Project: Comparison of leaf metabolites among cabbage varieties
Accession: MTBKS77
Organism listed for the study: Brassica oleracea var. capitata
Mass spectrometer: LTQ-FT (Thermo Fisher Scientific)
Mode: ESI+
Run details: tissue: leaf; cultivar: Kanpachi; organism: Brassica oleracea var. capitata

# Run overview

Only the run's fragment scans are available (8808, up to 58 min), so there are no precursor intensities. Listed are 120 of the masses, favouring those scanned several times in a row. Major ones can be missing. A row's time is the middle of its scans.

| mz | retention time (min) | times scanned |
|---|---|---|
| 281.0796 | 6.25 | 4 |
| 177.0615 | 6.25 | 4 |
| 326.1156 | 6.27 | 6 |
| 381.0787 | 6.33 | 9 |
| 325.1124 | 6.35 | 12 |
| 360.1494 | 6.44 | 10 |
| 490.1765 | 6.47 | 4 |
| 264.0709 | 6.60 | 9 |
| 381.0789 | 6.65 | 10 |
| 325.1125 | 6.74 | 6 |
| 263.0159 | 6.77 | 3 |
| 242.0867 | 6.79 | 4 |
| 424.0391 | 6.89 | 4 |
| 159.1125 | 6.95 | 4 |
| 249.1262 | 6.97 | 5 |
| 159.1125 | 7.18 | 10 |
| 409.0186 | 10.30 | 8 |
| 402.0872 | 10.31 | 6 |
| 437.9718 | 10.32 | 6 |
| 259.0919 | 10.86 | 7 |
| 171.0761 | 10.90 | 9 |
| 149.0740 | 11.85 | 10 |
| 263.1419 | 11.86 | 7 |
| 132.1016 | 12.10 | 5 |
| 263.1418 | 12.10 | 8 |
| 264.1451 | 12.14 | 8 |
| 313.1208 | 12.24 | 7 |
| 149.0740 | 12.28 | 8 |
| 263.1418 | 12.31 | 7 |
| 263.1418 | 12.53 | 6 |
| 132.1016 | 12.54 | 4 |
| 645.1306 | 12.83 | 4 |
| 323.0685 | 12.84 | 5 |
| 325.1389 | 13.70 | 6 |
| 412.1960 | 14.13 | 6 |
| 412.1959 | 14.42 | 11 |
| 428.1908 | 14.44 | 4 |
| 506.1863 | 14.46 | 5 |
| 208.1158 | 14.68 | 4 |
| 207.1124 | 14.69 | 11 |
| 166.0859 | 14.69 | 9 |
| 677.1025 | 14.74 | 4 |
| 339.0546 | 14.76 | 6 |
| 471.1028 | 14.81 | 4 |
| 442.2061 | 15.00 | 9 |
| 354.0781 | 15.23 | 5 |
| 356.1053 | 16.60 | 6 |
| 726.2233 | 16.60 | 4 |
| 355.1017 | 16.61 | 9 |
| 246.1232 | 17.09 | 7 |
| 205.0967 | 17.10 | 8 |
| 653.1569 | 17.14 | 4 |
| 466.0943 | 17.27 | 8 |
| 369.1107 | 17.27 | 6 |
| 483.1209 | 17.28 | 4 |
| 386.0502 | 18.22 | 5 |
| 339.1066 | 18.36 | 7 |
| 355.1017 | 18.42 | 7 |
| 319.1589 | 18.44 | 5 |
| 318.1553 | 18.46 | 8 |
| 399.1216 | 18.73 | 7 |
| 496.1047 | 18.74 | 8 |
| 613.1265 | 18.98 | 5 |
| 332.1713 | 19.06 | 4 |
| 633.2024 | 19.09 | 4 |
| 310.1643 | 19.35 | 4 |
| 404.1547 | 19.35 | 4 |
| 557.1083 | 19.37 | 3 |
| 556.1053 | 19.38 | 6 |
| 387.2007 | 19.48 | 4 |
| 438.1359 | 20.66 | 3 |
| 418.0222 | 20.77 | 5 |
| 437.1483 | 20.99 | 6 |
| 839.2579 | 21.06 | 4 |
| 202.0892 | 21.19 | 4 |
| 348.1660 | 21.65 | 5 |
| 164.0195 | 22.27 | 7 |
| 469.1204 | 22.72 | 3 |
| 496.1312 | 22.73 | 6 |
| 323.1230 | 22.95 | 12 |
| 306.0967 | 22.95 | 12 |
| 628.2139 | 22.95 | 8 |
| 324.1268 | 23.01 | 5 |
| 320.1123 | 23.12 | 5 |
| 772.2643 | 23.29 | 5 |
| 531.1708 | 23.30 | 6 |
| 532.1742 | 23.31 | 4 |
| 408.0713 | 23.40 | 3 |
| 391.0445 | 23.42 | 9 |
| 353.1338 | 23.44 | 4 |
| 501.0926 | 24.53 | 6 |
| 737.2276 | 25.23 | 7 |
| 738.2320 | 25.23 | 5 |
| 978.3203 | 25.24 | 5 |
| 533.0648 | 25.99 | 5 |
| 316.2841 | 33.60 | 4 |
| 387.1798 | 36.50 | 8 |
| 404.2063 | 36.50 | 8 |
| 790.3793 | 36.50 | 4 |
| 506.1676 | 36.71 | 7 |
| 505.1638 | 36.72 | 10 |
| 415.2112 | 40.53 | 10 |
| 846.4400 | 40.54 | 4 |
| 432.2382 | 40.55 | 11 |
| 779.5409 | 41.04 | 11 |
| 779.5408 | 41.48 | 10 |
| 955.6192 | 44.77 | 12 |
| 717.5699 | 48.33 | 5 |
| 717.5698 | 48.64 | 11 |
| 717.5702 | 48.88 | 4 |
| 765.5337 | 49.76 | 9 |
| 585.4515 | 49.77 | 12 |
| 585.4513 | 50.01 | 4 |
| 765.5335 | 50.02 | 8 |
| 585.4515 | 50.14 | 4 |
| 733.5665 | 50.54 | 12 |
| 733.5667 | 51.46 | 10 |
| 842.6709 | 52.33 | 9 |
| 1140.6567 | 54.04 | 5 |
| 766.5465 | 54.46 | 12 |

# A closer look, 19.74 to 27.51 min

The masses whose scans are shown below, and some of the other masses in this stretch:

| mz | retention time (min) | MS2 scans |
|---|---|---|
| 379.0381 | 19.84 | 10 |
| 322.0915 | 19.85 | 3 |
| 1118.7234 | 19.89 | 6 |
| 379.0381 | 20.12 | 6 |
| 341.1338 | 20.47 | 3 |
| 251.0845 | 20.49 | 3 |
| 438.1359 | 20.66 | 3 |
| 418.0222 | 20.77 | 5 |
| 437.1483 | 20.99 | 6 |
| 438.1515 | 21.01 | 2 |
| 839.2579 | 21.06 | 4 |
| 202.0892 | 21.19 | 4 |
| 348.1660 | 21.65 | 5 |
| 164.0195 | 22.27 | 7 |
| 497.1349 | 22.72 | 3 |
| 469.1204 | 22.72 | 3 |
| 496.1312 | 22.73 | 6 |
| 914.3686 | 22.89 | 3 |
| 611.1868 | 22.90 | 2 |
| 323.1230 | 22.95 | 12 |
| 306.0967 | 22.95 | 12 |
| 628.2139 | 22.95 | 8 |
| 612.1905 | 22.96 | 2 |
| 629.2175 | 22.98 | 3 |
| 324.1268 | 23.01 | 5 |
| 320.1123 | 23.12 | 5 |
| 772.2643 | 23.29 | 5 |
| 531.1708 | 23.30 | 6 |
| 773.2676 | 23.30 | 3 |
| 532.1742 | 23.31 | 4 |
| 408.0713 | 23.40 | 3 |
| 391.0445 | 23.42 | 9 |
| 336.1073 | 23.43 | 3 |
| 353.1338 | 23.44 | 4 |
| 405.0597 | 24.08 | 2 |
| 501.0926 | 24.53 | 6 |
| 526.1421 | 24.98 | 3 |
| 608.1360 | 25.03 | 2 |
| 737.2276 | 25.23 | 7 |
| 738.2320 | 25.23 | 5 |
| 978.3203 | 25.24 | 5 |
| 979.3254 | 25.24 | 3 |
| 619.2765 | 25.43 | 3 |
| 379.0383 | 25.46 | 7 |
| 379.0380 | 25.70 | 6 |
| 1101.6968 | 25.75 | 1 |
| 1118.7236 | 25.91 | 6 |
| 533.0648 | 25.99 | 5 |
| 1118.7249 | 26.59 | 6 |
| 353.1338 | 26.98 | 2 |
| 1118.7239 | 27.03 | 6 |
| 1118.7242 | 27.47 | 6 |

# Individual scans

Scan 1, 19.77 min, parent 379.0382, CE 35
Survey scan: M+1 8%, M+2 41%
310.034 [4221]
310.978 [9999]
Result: Likely inorganic or metal-containing ion. This scan alone may not settle the call.

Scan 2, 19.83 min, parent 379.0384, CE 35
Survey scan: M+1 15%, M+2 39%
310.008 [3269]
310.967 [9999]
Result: Likely inorganic or metal-containing ion. This scan alone may not settle the call.

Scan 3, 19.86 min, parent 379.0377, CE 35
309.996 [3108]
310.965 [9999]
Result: Likely inorganic or metal-containing ion. This scan alone may not settle the call.

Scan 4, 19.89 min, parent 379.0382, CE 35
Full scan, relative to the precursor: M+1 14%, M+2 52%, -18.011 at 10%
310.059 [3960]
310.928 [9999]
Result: Likely inorganic or metal-containing ion. This scan alone may not settle the call.

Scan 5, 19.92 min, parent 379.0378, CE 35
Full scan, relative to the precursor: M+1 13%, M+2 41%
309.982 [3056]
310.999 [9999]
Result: Likely inorganic or metal-containing ion. This scan alone may not settle the call.

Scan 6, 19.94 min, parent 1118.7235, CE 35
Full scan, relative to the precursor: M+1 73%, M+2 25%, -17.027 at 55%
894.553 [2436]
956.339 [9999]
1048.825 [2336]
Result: Best ion formula, uncertain: C60H96N9O11+. Another ion of the same compound would help confirm this. Some main peaks are unassigned, so the spectrum may be mixed.

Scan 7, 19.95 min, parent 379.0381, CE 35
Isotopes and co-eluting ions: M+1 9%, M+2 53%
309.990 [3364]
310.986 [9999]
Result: Likely inorganic or metal-containing ion. This scan alone may not settle the call.

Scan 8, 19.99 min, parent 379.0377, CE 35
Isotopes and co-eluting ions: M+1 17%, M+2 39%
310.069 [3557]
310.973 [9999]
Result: Likely inorganic or metal-containing ion. This scan alone may not settle the call.

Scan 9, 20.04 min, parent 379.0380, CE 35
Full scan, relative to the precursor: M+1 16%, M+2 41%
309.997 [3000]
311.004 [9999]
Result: Likely inorganic or metal-containing ion. This scan alone may not settle the call.

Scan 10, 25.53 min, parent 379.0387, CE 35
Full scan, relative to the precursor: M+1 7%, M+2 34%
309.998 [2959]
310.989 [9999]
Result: Likely inorganic or metal-containing ion. This scan alone may not settle the call.

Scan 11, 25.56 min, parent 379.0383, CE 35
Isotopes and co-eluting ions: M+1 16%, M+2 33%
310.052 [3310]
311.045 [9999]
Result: Likely inorganic or metal-containing ion. This scan alone may not settle the call.

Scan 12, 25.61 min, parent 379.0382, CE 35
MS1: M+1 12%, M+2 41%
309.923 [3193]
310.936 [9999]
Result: Likely inorganic or metal-containing ion. This scan alone may not settle the call.

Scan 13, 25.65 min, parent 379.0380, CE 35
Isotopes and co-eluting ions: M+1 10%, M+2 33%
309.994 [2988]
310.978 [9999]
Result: Likely inorganic or metal-containing ion. This scan alone may not settle the call.

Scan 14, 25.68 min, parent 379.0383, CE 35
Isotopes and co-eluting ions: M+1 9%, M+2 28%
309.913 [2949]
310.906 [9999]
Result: Likely inorganic or metal-containing ion. This scan alone may not settle the call.

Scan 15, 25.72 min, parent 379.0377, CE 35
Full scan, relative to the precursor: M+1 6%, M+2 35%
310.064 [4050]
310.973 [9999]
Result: Likely inorganic or metal-containing ion. This scan alone may not settle the call.

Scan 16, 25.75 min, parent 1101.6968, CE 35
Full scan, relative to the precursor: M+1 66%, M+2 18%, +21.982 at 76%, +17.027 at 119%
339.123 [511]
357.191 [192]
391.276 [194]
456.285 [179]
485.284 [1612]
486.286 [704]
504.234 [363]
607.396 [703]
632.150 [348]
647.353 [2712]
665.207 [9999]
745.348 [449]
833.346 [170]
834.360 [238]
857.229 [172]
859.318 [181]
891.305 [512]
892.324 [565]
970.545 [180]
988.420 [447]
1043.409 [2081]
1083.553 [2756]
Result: Tentatively Aureobasidin A, CCC(C)C1NC(=O)C2CCCN2C(=O)C(Cc2ccccc2)N(C)C(=O)C(Cc2ccccc2)NC(=O)C(C(C)C)N(C)C(=O)C(C(C)CC)OC(=O)C(C(C)(C)O)N(C)C(=O)C(CC(C)C)NC(=O)C(C(C)C)N(C)C1=O or a related isomer (C60H92N8O11, [M+H]+). This scan alone may not settle the call.

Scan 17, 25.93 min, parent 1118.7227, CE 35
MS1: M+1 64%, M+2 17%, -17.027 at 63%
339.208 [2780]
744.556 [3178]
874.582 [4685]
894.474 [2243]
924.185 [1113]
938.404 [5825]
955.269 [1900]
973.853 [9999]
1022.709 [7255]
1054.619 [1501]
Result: Best ion formula, uncertain: C60H96N9O11+. Another ion of the same compound would help confirm this. Some main peaks are unassigned, so the spectrum may be mixed.

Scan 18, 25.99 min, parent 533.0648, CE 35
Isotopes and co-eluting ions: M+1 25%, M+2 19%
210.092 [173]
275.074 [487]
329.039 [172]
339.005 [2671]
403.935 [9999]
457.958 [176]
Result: Likely inorganic or metal-containing ion. This scan alone may not settle the call.

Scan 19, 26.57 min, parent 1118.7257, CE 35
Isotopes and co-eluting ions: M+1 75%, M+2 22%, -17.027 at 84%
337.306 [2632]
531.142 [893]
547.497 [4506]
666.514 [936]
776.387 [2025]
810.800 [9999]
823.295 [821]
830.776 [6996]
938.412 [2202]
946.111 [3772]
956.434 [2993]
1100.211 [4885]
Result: Best ion formula, uncertain: C60H96N9O11+. Another ion of the same compound would help confirm this. Some main peaks are unassigned, so the spectrum may be mixed.

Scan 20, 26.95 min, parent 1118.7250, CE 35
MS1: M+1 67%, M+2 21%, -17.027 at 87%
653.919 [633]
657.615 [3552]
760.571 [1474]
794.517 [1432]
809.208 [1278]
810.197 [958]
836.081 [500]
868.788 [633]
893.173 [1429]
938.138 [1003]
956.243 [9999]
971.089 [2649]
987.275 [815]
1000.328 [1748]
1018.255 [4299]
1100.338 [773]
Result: Best ion formula, uncertain: C60H96N9O11+. Another ion of the same compound would help confirm this. Some main peaks are unassigned, so the spectrum may be mixed.

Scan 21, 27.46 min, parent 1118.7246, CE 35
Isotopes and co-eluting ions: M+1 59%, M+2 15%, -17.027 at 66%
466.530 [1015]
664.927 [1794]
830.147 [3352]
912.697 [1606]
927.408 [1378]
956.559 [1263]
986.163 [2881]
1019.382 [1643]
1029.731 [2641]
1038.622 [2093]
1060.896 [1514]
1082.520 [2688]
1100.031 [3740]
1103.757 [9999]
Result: Best ion formula, uncertain: C60H96N9O11+. Another ion of the same compound would help confirm this. Some main peaks are unassigned, so the spectrum may be mixed.

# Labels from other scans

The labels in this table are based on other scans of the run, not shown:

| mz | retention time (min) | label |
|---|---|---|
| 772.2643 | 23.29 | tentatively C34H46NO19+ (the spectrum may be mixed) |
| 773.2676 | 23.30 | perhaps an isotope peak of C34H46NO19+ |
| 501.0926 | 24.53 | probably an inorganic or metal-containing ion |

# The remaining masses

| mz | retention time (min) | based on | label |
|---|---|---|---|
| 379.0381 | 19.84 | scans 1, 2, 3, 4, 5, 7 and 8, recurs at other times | probably an inorganic or metal-containing ion (perhaps background, or a peak's tail) |
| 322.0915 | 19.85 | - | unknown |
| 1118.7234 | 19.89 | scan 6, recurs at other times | tentatively C60H96N9O11+ (the spectrum may be mixed) (perhaps background, or a peak's tail) |
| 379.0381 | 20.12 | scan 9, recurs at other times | probably an inorganic or metal-containing ion (perhaps background, or a peak's tail) |
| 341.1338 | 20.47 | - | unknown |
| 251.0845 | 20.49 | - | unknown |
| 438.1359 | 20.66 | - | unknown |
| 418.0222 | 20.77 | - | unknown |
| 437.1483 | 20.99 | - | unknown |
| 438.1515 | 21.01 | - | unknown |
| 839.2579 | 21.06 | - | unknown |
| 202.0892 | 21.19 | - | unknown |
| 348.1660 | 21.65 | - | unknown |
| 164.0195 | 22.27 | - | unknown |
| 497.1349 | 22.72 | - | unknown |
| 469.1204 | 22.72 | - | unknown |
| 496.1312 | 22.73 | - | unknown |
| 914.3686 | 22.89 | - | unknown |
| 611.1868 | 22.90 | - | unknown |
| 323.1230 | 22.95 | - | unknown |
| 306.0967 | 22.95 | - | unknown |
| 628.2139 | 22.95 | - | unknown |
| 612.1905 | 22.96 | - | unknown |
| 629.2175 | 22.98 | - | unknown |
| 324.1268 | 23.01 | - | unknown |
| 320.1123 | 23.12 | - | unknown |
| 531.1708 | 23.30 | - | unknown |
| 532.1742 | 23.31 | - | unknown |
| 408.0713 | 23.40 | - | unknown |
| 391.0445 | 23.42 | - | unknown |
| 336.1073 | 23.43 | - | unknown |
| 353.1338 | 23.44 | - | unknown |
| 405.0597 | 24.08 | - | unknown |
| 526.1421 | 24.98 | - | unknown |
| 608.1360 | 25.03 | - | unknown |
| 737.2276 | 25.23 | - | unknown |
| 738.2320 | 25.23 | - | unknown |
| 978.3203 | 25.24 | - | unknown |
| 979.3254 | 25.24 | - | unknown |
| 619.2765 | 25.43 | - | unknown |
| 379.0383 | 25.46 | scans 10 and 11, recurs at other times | probably an inorganic or metal-containing ion (perhaps background, or a peak's tail) |
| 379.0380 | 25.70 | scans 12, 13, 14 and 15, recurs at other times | probably an inorganic or metal-containing ion (perhaps background, or a peak's tail) |
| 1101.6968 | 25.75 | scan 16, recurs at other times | tentatively Aureobasidin A or an isomer, C60H92N8O11 [M+H]+ (perhaps background, or a peak's tail) |
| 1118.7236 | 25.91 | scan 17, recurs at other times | tentatively C60H96N9O11+ (the spectrum may be mixed) (perhaps background, or a peak's tail) |
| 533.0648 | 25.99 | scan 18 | probably an inorganic or metal-containing ion |
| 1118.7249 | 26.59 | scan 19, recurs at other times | tentatively C60H96N9O11+ (the spectrum may be mixed) (perhaps background, or a peak's tail) |
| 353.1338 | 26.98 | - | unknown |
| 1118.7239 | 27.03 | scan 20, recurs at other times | tentatively C60H96N9O11+ (the spectrum may be mixed) (perhaps background, or a peak's tail) |
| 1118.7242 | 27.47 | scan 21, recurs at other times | tentatively C60H96N9O11+ (the spectrum may be mixed) (perhaps background, or a peak's tail) |